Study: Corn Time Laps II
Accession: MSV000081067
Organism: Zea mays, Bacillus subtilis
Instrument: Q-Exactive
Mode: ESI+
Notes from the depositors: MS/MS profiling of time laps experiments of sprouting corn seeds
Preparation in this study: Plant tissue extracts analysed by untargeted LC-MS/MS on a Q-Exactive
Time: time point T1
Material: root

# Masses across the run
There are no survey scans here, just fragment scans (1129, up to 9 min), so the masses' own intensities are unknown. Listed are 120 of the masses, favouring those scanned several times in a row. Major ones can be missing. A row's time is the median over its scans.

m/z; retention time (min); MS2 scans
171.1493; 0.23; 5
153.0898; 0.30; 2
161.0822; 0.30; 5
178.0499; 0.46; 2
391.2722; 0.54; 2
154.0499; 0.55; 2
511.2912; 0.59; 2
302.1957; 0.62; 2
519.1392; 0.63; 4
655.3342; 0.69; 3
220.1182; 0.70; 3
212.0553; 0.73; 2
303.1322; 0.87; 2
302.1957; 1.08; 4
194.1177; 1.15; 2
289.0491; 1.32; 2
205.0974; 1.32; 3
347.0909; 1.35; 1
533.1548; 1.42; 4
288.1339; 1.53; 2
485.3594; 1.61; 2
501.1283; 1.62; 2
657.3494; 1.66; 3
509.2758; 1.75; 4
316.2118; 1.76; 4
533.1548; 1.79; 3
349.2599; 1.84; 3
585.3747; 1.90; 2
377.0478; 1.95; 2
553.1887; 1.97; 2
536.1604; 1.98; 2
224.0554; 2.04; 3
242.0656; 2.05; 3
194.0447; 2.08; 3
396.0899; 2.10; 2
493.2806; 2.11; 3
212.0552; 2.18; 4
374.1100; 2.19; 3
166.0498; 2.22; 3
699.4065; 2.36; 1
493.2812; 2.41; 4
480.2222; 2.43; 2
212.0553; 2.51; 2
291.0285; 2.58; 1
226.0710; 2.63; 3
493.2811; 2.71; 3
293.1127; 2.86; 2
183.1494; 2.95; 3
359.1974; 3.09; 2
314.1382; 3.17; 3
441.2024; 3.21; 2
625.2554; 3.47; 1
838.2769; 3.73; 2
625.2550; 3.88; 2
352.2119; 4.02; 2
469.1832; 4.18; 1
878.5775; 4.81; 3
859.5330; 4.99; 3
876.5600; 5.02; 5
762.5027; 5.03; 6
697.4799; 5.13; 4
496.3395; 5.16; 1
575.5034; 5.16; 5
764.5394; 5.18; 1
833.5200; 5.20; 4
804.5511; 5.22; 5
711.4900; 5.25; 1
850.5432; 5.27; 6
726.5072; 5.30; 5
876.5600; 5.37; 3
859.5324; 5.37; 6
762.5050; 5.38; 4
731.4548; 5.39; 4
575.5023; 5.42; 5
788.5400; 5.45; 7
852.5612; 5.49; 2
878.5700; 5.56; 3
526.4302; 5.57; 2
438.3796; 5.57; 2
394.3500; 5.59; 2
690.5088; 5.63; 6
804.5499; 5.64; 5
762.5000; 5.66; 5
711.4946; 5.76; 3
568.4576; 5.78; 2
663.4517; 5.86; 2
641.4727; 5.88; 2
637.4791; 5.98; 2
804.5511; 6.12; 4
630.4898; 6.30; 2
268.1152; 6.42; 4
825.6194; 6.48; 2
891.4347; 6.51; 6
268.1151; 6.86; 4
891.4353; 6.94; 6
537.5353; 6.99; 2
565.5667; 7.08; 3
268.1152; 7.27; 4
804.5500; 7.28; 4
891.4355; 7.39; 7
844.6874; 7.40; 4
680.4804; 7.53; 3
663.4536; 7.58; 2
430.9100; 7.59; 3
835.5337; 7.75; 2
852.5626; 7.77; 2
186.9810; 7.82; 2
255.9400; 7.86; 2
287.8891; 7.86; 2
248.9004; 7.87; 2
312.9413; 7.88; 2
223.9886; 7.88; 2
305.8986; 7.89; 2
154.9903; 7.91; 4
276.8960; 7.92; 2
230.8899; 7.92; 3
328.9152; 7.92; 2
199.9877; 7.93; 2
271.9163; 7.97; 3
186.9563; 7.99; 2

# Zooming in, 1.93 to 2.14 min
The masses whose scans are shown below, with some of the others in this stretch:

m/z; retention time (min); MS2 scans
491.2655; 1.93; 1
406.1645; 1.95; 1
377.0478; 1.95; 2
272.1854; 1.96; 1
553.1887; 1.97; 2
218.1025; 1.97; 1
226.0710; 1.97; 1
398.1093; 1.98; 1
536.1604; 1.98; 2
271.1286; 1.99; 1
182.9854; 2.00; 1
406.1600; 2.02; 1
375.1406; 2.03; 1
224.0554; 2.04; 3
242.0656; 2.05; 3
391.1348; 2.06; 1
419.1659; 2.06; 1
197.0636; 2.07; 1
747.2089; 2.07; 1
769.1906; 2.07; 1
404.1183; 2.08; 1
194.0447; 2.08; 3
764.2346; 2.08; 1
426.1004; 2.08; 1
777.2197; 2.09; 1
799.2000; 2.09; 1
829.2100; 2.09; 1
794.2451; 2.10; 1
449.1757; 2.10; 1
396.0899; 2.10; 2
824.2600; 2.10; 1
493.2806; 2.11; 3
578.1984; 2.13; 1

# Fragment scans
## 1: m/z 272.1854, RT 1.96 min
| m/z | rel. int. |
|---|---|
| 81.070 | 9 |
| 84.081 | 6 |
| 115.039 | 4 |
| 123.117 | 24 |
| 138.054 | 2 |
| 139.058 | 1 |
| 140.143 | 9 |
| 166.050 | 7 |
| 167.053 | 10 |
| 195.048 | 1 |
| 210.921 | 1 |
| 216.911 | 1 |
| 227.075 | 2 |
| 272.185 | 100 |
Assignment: [M+H]+ of C14H25NO4; a weak lead is COC(=O)CCC(=O)OC1CC(C)(C)NC(C)(C)C1 or something close to it.
Chance of each structure for C14H25NO4 [M+H]+:
  COC(=O)CCC(=O)OC1CC(C)(C)NC(C)(C)C1 (0.38)
  CC1(C)CC(OC(=O)CCCC(=O)O)CC(C)(C)N1 (0.37)
  none of these (0.25)
Peak formulas, by exact mass:
  81.070 C6H9+
  84.081 C5H10N+
  115.039 C5H7O3+
  123.117 C9H15+
  138.054 C7H8NO2+
  140.143 C9H18N+
  272.185 C14H26NO4+ (precursor)

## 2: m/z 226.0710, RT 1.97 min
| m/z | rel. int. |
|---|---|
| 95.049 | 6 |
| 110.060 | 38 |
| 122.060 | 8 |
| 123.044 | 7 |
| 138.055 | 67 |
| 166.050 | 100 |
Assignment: [M+H]+ of C10H11NO5; best candidate, uncertain: HDMBOA, COc1ccc2c(c1)OC(O)C(=O)N2OC.
Chance of each structure for C10H11NO5 [M+H]+:
  HDMBOA, COc1ccc2c(c1)OC(O)C(=O)N2OC (0.66)
  COC(=O)C(=O)Nc1cc(OC)ccc1O (in silico) (0.03)
  none of these (0.31)
Peak formulas, by exact mass:
  95.049 C6H7O+
  110.060 C6H8NO+
  122.060 C7H8NO+
  123.044 C7H7O2+
  138.055 C7H8NO2+
  166.050 C8H8NO3+

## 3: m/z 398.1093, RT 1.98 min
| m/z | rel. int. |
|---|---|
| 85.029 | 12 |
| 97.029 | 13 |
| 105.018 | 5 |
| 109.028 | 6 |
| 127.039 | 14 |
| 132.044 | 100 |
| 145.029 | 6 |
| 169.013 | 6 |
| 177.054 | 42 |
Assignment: Ion C17H20NO10+, likely [M+H]+ of C17H19NO10; structure open. This scan alone may not settle the call.
Chance of each structure for C17H19NO10 [M+H]+:
  O=C(O)CC(=O)OCC1OC(OC2C(O)=Nc3ccccc32)C(O)C(O)C1O (in silico) (0.15)
  none of these (0.85)
Peak formulas, by exact mass:
  85.029 C4H5O2+
  97.029 C5H5O2+
  105.018 C3H5O4+
  109.028 C6H5O2+
  127.039 C6H7O3+
  132.044 C8H6NO+
  145.029 C9H5O2+
  169.013 C7H5O5+
  177.054 C10H9O3+

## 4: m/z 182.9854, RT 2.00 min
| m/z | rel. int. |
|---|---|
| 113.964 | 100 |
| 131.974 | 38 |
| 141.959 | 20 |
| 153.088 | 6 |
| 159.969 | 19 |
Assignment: Reads as inorganic or metal-containing ion.

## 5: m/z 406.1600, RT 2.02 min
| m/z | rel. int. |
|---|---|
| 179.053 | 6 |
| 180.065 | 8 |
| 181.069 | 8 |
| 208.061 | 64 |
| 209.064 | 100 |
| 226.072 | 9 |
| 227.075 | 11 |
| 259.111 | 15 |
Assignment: Candidate ion formulas, none certain: C19H24N3O7+ 0.13.

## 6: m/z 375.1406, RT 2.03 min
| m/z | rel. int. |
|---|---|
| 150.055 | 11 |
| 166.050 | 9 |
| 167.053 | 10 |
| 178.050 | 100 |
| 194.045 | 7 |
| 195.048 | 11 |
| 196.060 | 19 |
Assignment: [M+NH4]+ of C15H19NO9; a weak lead is HMBOA + O-Hex, COc1ccc2c(c1)OC(OC1OC(CO)C(O)C(O)C1O)C(=O)N2 or something close to it.
Peak formulas, by exact mass:
  150.055 C8H8NO2+
  166.050 C8H8NO3+
  178.050 C9H8NO3+
  194.045 C9H8NO4+
  196.060 C9H10NO4+

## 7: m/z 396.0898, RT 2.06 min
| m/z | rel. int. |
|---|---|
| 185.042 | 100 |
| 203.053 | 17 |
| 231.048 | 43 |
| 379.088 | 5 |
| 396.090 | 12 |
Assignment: Likely DIMBOA + O-Hex, COc1ccc2c(c1)OC(OC1OC(CO)C(O)C(O)C1O)C(=O)N2O or a close isomer (C15H19NO10, [M+Na]+).
Peak formulas, by exact mass:
  185.042 C6H10NaO5+
  203.053 C6H12NaO6+
  231.048 C7H12NaO7+
  396.090 C15H19NNaO10+ (precursor)

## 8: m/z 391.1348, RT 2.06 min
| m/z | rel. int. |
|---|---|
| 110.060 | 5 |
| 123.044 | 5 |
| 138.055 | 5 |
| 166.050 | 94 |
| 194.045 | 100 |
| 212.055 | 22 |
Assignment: Comes out with scan 7, and together they fit one molecule, C15H19NO10, as [M+Na]+ there and [M+NH4]+ here. Likely DIMBOA + O-Hex, COc1ccc2c(c1)OC(OC1OC(CO)C(O)C(O)C1O)C(=O)N2O or a close isomer (C15H19NO10, [M+NH4]+). Class: Organooxygen compounds.
Peak formulas, by exact mass:
  110.060 C6H8NO+
  123.044 C7H7O2+
  138.055 C7H8NO2+
  166.050 C8H8NO3+
  194.045 C9H8NO4+
  212.055 C9H10NO5+

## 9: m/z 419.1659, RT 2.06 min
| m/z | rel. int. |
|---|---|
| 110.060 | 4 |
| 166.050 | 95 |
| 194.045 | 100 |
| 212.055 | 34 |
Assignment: Ion C17H27N2O10+, likely [M+NH4]+ of C17H23NO10; structure open.
Peak formulas, by exact mass:
  110.060 C6H8NO+
  166.050 C8H8NO3+
  194.045 C9H8NO4+
  212.055 C9H10NO5+

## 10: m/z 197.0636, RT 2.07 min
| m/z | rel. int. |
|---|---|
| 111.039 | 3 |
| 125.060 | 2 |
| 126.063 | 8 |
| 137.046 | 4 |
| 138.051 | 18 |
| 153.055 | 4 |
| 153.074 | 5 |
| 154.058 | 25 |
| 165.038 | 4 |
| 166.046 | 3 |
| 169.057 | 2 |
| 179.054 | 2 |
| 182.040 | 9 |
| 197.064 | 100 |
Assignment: Ion formula C9H10NO4+; adduct and structure open. The selected precursor is its M+1 isotope peak.

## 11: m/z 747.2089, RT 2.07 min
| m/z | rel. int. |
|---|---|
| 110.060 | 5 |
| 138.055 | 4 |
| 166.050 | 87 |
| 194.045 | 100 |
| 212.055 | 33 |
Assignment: Best ion formula, uncertain: C30H39N2O20+. Class: Organooxygen compounds.
Peak formulas, by exact mass:
  110.060 C6H8NO+
  138.055 C7H8NO2+
  166.050 C8H8NO3+
  194.045 C9H8NO4+
  212.055 C9H10NO5+

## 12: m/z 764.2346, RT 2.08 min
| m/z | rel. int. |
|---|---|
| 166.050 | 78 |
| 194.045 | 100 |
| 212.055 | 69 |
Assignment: Ion C30H42N3O20+, likely [2M+NH4]+ of C15H19NO10; structure open. This ion alone may not settle the call.
Peak formulas, by exact mass:
  166.050 C8H8NO3+
  194.045 C9H8NO4+
  212.055 C9H10NO5+

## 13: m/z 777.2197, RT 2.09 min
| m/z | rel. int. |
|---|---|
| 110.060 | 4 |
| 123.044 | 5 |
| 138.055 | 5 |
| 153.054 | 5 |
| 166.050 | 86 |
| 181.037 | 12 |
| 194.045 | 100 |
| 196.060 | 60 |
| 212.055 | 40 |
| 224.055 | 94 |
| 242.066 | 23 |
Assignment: By mass alone: 153.054 C8H9O3+, 138.055 C7H8NO2+.

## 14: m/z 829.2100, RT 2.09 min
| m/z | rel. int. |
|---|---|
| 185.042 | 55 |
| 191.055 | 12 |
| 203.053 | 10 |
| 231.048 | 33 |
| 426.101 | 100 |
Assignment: Best ion formula, uncertain: C32H42N2NaO22+. Class: Organooxygen compounds.
Peak formulas, by exact mass:
  185.042 C6H10NaO5+
  191.055 C7H11O6+
  203.053 C6H12NaO6+
  231.048 C7H12NaO7+
  426.101 C16H21NNaO11+

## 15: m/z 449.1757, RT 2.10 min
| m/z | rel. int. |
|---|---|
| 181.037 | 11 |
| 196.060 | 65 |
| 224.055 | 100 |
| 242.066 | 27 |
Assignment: Ion C18H29N2O11+, likely [M+NH4]+ of C18H25NO11; structure open.
Peak formulas, by exact mass:
  181.037 C8H7NO4+•
  196.060 C9H10NO4+
  224.055 C10H10NO5+
  242.066 C10H12NO6+

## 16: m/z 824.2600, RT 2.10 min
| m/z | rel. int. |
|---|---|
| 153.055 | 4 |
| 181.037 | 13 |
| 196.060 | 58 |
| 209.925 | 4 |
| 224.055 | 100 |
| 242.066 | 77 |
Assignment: Ion C32H46N3O22+, likely [2M+NH4]+ of C16H21NO11; structure open. This ion alone may not settle the call.
Peak formulas, by exact mass:
  153.055 C8H9O3+
  181.037 C8H7NO4+•
  196.060 C9H10NO4+
  224.055 C10H10NO5+
  242.066 C10H12NO6+

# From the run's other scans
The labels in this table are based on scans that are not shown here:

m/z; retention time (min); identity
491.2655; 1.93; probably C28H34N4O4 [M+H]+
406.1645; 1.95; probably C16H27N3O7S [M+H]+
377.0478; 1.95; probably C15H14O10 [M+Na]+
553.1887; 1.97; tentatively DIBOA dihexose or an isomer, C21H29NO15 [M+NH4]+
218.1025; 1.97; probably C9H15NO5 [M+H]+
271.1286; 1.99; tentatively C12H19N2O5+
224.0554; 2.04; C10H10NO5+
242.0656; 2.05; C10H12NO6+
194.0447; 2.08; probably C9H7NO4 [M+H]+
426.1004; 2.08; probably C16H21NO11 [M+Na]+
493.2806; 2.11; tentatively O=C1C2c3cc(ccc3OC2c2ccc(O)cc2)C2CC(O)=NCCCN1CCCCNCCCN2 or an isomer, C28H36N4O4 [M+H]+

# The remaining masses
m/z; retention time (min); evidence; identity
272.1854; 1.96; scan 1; tentatively COC(=O)CCC(=O)OC1CC(C)(C)NC(C)(C)C1 or an isomer, C14H25NO4 [M+H]+, usually a lab contaminant
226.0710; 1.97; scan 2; tentatively HDMBOA, C10H11NO5 [M+H]+
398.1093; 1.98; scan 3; probably C17H19NO10 [M+H]+
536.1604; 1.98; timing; probably [M+H]+ of the molecule that gives 553.1887 (tentatively DIBOA dihexose or an isomer)
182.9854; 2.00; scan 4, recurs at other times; probably an inorganic or metal-containing ion (perhaps background, or a peak's tail)
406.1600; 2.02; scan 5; unlabelled
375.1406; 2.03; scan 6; tentatively HMBOA + O-Hex or an isomer, C15H19NO9 [M+NH4]+
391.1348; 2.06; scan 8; likely DIMBOA + O-Hex or an isomer, C15H19NO10 [M+NH4]+
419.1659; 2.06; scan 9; probably C17H23NO10 [M+NH4]+
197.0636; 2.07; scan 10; perhaps an isotope peak of C9H10NO4+
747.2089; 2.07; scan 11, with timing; probably [2M+H]+ of the molecule that gives 391.1348 (likely DIMBOA + O-Hex or an isomer)
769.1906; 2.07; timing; probably [2M+Na]+ of the molecule that gives 391.1348 (likely DIMBOA + O-Hex or an isomer)
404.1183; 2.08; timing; probably [M+H]+ of the molecule that gives 426.1004 (C16H21NO11)
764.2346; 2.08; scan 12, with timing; probably [2M+NH4]+ of the molecule that gives 391.1348 (likely DIMBOA + O-Hex or an isomer)
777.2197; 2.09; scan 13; unlabelled
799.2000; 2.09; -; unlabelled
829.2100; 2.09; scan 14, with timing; probably [2M+Na]+ of the molecule that gives 426.1004 (C16H21NO11)
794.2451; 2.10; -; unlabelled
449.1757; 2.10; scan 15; probably C18H25NO11 [M+NH4]+
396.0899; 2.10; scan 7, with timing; probably [M+Na]+ of the molecule that gives 391.1348 (likely DIMBOA + O-Hex or an isomer)
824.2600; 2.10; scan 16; probably C16H21NO11 [2M+NH4]+
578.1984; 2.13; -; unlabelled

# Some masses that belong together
- At 1.97 min, 2 masses probably come from one molecule, tentatively DIBOA dihexose or an isomer (C21H29NO15): 553.1887 [M+NH4]+ and 536.1604 [M+H]+.
- At 2.06 min, 5 masses probably come from one molecule, likely DIMBOA + O-Hex or an isomer (C15H19NO10): 391.1348 [M+NH4]+, 396.0899 [M+Na]+, 747.2089 [2M+H]+, 769.1906 [2M+Na]+ and 764.2346 [2M+NH4]+.
- At 2.08 min, 3 masses probably come from one molecule, C16H21NO11: 426.1004 [M+Na]+, 404.1183 [M+H]+ and 829.2100 [2M+Na]+.